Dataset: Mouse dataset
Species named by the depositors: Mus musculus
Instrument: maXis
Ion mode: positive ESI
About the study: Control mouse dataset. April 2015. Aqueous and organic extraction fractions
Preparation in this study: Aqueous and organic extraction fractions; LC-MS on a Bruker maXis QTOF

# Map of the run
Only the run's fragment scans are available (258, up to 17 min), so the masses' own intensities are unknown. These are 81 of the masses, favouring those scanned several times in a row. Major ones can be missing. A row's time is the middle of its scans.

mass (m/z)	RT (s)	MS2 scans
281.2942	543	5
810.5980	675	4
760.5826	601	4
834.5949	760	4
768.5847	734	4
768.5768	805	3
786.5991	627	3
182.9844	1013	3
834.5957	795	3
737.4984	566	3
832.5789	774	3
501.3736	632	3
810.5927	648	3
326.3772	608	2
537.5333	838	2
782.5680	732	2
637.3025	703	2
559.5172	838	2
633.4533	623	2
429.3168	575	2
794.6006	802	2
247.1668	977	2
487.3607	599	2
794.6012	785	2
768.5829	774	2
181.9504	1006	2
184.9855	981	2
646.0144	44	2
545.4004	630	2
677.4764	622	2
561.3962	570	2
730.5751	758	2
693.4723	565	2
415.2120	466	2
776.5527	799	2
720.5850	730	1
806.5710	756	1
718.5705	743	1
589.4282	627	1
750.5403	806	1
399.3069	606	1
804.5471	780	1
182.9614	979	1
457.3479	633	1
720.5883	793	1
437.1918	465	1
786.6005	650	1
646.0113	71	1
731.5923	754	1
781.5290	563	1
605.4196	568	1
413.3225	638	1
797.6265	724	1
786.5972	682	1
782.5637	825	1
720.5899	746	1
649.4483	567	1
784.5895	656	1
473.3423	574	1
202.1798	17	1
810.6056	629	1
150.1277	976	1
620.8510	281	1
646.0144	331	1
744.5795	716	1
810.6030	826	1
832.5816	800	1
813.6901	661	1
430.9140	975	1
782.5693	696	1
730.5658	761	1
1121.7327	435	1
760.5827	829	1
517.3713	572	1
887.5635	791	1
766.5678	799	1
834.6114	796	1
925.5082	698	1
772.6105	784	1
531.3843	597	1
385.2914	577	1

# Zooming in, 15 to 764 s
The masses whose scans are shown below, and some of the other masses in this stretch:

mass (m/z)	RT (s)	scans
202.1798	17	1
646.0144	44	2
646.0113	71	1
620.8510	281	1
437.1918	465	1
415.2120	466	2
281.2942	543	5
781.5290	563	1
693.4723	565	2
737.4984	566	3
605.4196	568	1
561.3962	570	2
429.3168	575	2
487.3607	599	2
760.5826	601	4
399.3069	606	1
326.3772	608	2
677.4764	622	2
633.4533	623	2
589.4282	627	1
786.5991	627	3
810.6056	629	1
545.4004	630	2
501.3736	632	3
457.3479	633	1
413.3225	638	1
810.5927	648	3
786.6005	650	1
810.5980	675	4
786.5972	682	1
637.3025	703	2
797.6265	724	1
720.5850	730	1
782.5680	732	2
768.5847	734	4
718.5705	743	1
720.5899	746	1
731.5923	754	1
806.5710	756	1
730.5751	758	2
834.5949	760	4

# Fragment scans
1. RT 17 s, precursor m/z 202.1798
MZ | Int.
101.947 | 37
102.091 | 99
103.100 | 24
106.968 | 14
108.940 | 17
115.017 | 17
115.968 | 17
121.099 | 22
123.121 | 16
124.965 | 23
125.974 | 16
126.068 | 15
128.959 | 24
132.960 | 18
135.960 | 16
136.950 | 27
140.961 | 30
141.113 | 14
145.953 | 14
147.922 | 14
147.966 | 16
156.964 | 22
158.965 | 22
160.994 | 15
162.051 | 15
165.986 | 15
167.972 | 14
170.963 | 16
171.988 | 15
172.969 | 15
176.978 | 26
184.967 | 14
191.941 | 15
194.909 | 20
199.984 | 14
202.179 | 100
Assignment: Ion formula probably C11H24NO2+. Much of the strong signal is not assigned to this ion.

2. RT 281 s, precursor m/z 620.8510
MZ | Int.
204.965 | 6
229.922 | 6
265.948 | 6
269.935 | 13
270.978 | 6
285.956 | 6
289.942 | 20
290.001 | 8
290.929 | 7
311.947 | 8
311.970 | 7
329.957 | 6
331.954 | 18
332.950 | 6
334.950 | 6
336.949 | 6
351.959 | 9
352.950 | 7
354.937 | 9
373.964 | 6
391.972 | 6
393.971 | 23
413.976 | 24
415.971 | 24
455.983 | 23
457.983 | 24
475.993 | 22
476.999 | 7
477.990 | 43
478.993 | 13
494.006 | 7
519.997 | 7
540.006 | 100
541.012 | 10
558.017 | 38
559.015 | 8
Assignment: Likely inorganic or metal-containing ion. Estimated probability 0.80.

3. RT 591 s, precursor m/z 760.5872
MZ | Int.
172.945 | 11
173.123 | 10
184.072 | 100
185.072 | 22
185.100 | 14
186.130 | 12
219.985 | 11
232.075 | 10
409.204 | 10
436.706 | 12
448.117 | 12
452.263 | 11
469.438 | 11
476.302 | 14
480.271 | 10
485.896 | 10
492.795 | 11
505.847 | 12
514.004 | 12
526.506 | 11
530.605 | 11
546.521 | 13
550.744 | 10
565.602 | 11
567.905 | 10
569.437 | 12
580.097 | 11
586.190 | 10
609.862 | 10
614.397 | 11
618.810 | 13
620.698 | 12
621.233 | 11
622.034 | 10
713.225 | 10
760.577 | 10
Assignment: Lipid: PC 34:1 (C42H82NO8P, [M+H]+).
Fragment ions: 480.271 = C22H43NO8P+; 546.521 = C36H68NO2+; 760.577 = precursor

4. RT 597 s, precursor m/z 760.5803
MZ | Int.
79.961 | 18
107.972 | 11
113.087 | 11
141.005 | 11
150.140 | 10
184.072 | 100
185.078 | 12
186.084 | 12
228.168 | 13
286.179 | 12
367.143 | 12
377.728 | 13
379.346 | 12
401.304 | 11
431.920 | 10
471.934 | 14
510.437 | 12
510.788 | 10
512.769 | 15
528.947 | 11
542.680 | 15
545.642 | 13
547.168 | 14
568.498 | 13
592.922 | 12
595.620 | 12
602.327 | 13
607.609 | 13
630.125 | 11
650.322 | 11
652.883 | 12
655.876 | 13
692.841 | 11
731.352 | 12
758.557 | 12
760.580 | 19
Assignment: [M+H]+ of PC 34:1, C42H82NO8P (rule-based lipid annotation).
Fragment ions: 141.005 = C5H3NO4+•; 401.304 = C26H41O3+; 760.580 = precursor

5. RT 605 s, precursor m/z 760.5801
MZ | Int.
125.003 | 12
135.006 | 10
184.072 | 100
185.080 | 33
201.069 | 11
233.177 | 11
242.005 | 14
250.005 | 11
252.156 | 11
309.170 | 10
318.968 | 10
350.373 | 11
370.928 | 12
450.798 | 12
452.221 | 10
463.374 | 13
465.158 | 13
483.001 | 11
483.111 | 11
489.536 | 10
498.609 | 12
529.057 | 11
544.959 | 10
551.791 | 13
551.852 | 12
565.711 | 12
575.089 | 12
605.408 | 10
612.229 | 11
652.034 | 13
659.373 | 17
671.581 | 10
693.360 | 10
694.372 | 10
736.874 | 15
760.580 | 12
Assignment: Lipid: PC 34:1 (C42H82NO8P, [M+H]+). Only the total of carbons and double bonds is known.
Fragment ions: 185.080 = C9H13O4+; 201.069 = C16H9+; 233.177 = C15H23NO+•; 242.005 = C5H9NO8P+; 309.170 = C17H25O5+; 463.374 = C29H51O4+; 489.536 = C35H69+; 760.580 = precursor

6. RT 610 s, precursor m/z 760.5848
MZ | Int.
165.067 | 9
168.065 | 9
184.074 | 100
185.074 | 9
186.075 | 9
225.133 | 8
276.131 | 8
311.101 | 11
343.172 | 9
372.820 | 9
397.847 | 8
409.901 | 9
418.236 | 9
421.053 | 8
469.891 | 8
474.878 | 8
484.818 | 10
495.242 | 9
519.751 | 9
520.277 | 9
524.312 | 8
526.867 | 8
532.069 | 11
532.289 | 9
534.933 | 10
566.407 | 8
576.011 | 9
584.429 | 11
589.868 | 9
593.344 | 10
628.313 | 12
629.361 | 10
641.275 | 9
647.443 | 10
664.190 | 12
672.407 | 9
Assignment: Fragments are those of a phosphatidylcholine. Mass fits PC 34:1, C42H82NO8P, as [M+H]+.
Fragment ions: 165.067 = C6H14O3P+; 168.065 = C8H10NO3+; 186.075 = C8H12NO4+; 311.101 = C15H20O5P+; 584.429 = C29H63NO8P+

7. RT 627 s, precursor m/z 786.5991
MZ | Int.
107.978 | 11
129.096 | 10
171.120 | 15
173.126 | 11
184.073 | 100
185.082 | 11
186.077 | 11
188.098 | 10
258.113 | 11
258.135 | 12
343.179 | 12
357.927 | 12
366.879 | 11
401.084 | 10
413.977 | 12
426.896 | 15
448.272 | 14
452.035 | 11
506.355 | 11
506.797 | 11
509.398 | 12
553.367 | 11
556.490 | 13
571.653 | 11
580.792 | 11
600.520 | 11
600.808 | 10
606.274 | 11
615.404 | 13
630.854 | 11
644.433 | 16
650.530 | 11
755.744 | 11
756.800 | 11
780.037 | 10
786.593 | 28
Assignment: Level 3: PC 36:2 | C44H84NO8P | [M+H]+. Sum composition; the individual chains are not resolved.
Fragment ions: 185.082 = C12H11NO+•; 258.113 = C15H16NO3+; 506.355 = C26H53NO6P+; 556.490 = C33H66NO5+; 615.404 = C33H60O8P+; 786.593 = precursor

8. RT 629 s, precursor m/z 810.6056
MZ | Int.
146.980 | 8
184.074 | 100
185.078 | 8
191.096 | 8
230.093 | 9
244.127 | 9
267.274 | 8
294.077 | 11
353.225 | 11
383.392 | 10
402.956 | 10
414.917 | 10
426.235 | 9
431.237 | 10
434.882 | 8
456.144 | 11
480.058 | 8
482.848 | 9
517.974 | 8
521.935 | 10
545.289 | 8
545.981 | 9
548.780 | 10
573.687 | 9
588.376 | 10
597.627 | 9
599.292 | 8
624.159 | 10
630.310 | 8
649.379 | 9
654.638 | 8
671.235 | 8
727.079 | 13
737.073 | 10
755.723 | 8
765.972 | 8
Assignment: Ion C46H85NO8P+, likely [M+H]+ of C46H84NO8P; structure open. A better scan would help confirm this. Estimated probability 0.82.
Fragment ions: 230.093 = C10H17NO3P+; 588.376 = C31H57O8P+•; 597.627 = C43H81+

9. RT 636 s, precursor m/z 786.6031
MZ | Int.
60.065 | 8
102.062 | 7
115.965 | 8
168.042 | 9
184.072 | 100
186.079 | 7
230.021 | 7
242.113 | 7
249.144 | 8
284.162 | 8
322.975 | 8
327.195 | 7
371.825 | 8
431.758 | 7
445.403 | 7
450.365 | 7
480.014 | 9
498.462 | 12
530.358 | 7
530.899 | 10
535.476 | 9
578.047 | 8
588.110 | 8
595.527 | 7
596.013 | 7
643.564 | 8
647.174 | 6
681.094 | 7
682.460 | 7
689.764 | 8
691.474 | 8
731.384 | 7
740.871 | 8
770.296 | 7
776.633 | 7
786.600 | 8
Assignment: PC 36:2, C44H84NO8P, [M+H]+; phosphatidylcholine by its class-specific fragments.
Fragment ions: 168.042 = C4H11NO4P+; 230.021 = C8H9NO5P+; 242.113 = C8H21NO5P+; 327.195 = C21H27O3+; 445.403 = C30H53O2+; 530.358 = C28H53NO6P+; 595.527 = C37H71O5+; 643.564 = C42H75O4+; 786.600 = precursor

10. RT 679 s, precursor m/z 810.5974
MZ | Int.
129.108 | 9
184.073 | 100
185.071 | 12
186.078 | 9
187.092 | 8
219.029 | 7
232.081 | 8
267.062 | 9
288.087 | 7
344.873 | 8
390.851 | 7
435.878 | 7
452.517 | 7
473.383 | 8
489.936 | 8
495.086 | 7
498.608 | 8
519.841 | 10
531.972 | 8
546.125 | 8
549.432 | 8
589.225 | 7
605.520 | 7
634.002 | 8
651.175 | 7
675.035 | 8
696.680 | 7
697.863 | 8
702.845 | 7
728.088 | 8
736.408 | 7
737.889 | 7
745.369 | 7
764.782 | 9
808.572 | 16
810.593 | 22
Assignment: phosphatidylcholine; PC 38:4; C46H84NO8P; [M+H]+.
Fragment ions: 219.029 = C11H7O5+; 288.087 = C15H14NO5+; 452.517 = C31H66N+; 810.593 = precursor

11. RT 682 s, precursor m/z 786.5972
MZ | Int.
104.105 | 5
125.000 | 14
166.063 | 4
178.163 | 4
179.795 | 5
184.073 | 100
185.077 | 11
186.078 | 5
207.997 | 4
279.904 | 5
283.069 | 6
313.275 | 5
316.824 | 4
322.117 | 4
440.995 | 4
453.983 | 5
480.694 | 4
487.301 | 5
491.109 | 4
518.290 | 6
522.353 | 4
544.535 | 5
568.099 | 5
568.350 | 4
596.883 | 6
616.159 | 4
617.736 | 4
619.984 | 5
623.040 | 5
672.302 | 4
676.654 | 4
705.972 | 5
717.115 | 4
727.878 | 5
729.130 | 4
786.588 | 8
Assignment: Level 3: PC 36:2 | C44H84NO8P | [M+H]+.
Fragment ions: 125.000 = C2H6O4P+; 166.063 = C5H13NO3P+; 322.117 = C16H21NO4P+; 522.353 = C26H53NO7P+

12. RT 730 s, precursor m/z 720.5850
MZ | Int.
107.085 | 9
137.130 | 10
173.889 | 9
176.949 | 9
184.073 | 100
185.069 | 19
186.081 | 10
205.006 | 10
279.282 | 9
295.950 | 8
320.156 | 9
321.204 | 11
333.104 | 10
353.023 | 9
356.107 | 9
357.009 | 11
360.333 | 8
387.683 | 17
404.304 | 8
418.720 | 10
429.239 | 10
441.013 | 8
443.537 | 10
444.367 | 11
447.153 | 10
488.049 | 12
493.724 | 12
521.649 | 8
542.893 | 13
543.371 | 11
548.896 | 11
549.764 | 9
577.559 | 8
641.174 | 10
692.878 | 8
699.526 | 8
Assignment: Level 3: PC O-32:0 | C40H82NO7P | [M+H]+.
Fragment ions: 107.085 = C8H11+; 185.069 = C8H11NO4+•; 321.204 = C19H29O4+

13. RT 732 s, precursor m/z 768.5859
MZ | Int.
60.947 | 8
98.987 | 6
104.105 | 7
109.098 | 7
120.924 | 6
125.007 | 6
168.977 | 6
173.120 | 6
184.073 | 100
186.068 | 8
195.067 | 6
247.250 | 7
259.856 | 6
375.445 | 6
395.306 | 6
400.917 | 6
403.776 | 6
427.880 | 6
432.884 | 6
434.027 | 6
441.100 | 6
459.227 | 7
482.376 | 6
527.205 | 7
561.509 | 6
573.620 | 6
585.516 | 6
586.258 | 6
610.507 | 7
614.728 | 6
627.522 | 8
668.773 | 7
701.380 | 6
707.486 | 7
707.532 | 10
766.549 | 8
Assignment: [M+H]+ of PC O-36:4, C44H82NO7P (rule-based lipid annotation).
Fragment ions: 482.376 = C28H53NO3P+; 707.532 = C42H76O6P+ (C2H7NO lost)

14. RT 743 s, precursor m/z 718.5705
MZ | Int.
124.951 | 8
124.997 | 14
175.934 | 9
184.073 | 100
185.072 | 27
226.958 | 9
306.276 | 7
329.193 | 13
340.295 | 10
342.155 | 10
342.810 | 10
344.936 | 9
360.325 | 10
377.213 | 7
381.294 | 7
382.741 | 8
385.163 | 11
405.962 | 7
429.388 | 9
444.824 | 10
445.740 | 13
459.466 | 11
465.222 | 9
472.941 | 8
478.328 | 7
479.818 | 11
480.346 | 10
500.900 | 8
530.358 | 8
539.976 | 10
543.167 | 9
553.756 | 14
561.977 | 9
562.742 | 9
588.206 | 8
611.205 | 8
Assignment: [M+H]+ of PC O-32:1, C40H80NO7P (rule-based lipid annotation).
Fragment ions: 306.276 = C20H36NO+; 360.325 = C24H42NO+; 478.328 = C24H49NO6P+; 480.346 = C24H51NO6P+

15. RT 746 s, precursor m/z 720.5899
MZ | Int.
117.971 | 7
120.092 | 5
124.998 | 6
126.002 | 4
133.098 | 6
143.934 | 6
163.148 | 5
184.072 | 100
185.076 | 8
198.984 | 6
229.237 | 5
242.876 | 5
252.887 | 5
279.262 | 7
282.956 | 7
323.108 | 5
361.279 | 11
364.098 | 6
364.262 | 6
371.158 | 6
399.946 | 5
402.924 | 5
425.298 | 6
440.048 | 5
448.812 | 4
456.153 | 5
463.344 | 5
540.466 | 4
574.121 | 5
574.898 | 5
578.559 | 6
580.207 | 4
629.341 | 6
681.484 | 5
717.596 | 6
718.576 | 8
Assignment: Lipid: PC O-32:0 (C40H82NO7P, [M+H]+).
Fragment ions: 163.148 = C12H19+; 425.298 = C21H46O6P+

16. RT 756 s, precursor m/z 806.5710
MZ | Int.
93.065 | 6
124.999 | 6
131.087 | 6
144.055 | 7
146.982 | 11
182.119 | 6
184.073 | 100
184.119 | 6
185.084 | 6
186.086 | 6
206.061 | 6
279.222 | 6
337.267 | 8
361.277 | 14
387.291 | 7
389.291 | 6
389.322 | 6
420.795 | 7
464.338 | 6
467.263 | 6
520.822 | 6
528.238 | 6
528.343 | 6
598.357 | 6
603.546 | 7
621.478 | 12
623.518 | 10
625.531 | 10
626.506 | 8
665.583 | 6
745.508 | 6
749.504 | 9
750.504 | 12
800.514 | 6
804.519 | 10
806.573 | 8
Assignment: Probably PC 38:6, C46H80NO8P, as [M+H]+. Estimated probability 0.74.
Fragment ions: 124.999 = C2H6O4P+; 361.277 = C26H35N+•; 389.322 = C22H45O5+; 464.338 = C27H46NO5+; 528.343 = C28H51NO6P+; 621.478 = C40H63NO4+•; 665.583 = C45H77O3+; 745.508 = C44H74O7P+ (C2H7NO lost); 749.504 = C43H74O8P+ (C3H7N lost); 750.504 = C42H73NO8P+ (C4H8 lost); 806.573 = precursor

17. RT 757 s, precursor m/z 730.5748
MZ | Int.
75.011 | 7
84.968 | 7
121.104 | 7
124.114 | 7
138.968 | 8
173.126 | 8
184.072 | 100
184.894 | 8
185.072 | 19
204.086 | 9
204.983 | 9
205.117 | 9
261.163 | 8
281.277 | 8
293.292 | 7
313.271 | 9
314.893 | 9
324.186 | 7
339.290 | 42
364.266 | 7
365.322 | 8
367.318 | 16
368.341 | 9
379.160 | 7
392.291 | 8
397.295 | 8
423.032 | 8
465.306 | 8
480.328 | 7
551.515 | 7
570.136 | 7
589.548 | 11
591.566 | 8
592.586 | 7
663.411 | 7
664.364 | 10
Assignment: Ion formula probably C41H81NO7P+. Estimated probability 0.61.
Fragment ions: 261.163 = C20H21+; 313.271 = C19H37O3+; 365.322 = C27H41+; 367.318 = C23H43O3+; 551.515 = C39H67O+; 591.566 = C39H75O3+

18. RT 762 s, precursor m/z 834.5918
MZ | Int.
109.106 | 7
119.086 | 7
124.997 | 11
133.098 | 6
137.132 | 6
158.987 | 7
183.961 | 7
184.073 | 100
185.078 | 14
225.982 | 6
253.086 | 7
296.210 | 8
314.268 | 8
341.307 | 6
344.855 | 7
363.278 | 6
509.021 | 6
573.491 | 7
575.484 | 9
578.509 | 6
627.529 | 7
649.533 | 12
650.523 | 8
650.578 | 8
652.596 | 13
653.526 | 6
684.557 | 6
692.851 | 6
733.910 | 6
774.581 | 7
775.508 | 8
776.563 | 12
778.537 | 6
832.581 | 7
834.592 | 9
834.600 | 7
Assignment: Ion C48H85NO8P+, likely [M+H]+ of C48H84NO8P; structure open. A better scan would help confirm this. Estimated probability 0.75.
Fragment ions: 137.132 = C10H17+; 253.086 = C16H13O3+; 314.268 = C18H36NO3+; 578.509 = C36H68NO4+; 627.529 = C41H71O4+; 776.563 = C46H81O7P+•; 778.537 = C44H77NO8P+ (C4H8 lost); 834.592 = precursor; 834.600 = precursor

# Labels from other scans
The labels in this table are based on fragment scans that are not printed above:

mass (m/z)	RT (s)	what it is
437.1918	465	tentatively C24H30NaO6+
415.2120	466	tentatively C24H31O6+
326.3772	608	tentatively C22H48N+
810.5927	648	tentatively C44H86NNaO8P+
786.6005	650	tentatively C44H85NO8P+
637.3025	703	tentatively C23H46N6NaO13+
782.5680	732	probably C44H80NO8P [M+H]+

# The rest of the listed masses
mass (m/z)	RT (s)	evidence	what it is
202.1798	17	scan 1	tentatively C11H24NO2+ (the spectrum may be mixed)
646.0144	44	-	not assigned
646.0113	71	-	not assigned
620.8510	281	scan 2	probably an inorganic or metal-containing ion
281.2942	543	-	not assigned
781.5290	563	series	likely a PEG-type polymer or detergent, in a series 44.026 Da apart in neutral mass
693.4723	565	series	likely a PEG-type polymer or detergent, in a series 44.026 Da apart in neutral mass
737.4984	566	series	likely a PEG-type polymer or detergent, in a series 44.026 Da apart in neutral mass
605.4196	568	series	likely a PEG-type polymer or detergent, in a series 44.026 Da apart in neutral mass
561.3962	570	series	likely a PEG-type polymer or detergent, in a series 44.026 Da apart in neutral mass
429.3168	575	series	likely a PEG-type polymer or detergent, in a series 44.026 Da apart in neutral mass
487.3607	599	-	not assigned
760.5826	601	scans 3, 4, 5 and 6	PC 34:1, C42H82NO8P [M+H]+
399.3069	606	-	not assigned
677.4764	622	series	likely a PEG-type polymer or detergent, in a series 44.026 Da apart in neutral mass
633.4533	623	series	likely a PEG-type polymer or detergent, in a series 44.026 Da apart in neutral mass
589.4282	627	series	likely a PEG-type polymer or detergent, in a series 44.026 Da apart in neutral mass
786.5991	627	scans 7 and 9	PC 36:2, C44H84NO8P [M+H]+
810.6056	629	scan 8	probably C46H84NO8P [M+H]+
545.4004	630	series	likely a PEG-type polymer or detergent, in a series 44.026 Da apart in neutral mass
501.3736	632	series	likely a PEG-type polymer or detergent, in a series 44.026 Da apart in neutral mass
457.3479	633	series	likely a PEG-type polymer or detergent, in a series 44.026 Da apart in neutral mass
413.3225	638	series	likely a PEG-type polymer or detergent, in a series 44.026 Da apart in neutral mass
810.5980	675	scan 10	PC 38:4, C46H84NO8P [M+H]+
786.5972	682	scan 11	PC 36:2, C44H84NO8P [M+H]+
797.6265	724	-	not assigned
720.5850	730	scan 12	PC O-32:0, C40H82NO7P [M+H]+
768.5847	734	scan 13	PC O-36:4, C44H82NO7P [M+H]+
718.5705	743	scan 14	PC O-32:1, C40H80NO7P [M+H]+
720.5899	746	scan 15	PC O-32:0, C40H82NO7P [M+H]+
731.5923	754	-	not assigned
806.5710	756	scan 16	likely PC 38:6, C46H80NO8P [M+H]+
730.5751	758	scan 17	tentatively C41H81NO7P+
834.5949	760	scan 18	probably C48H84NO8P [M+H]+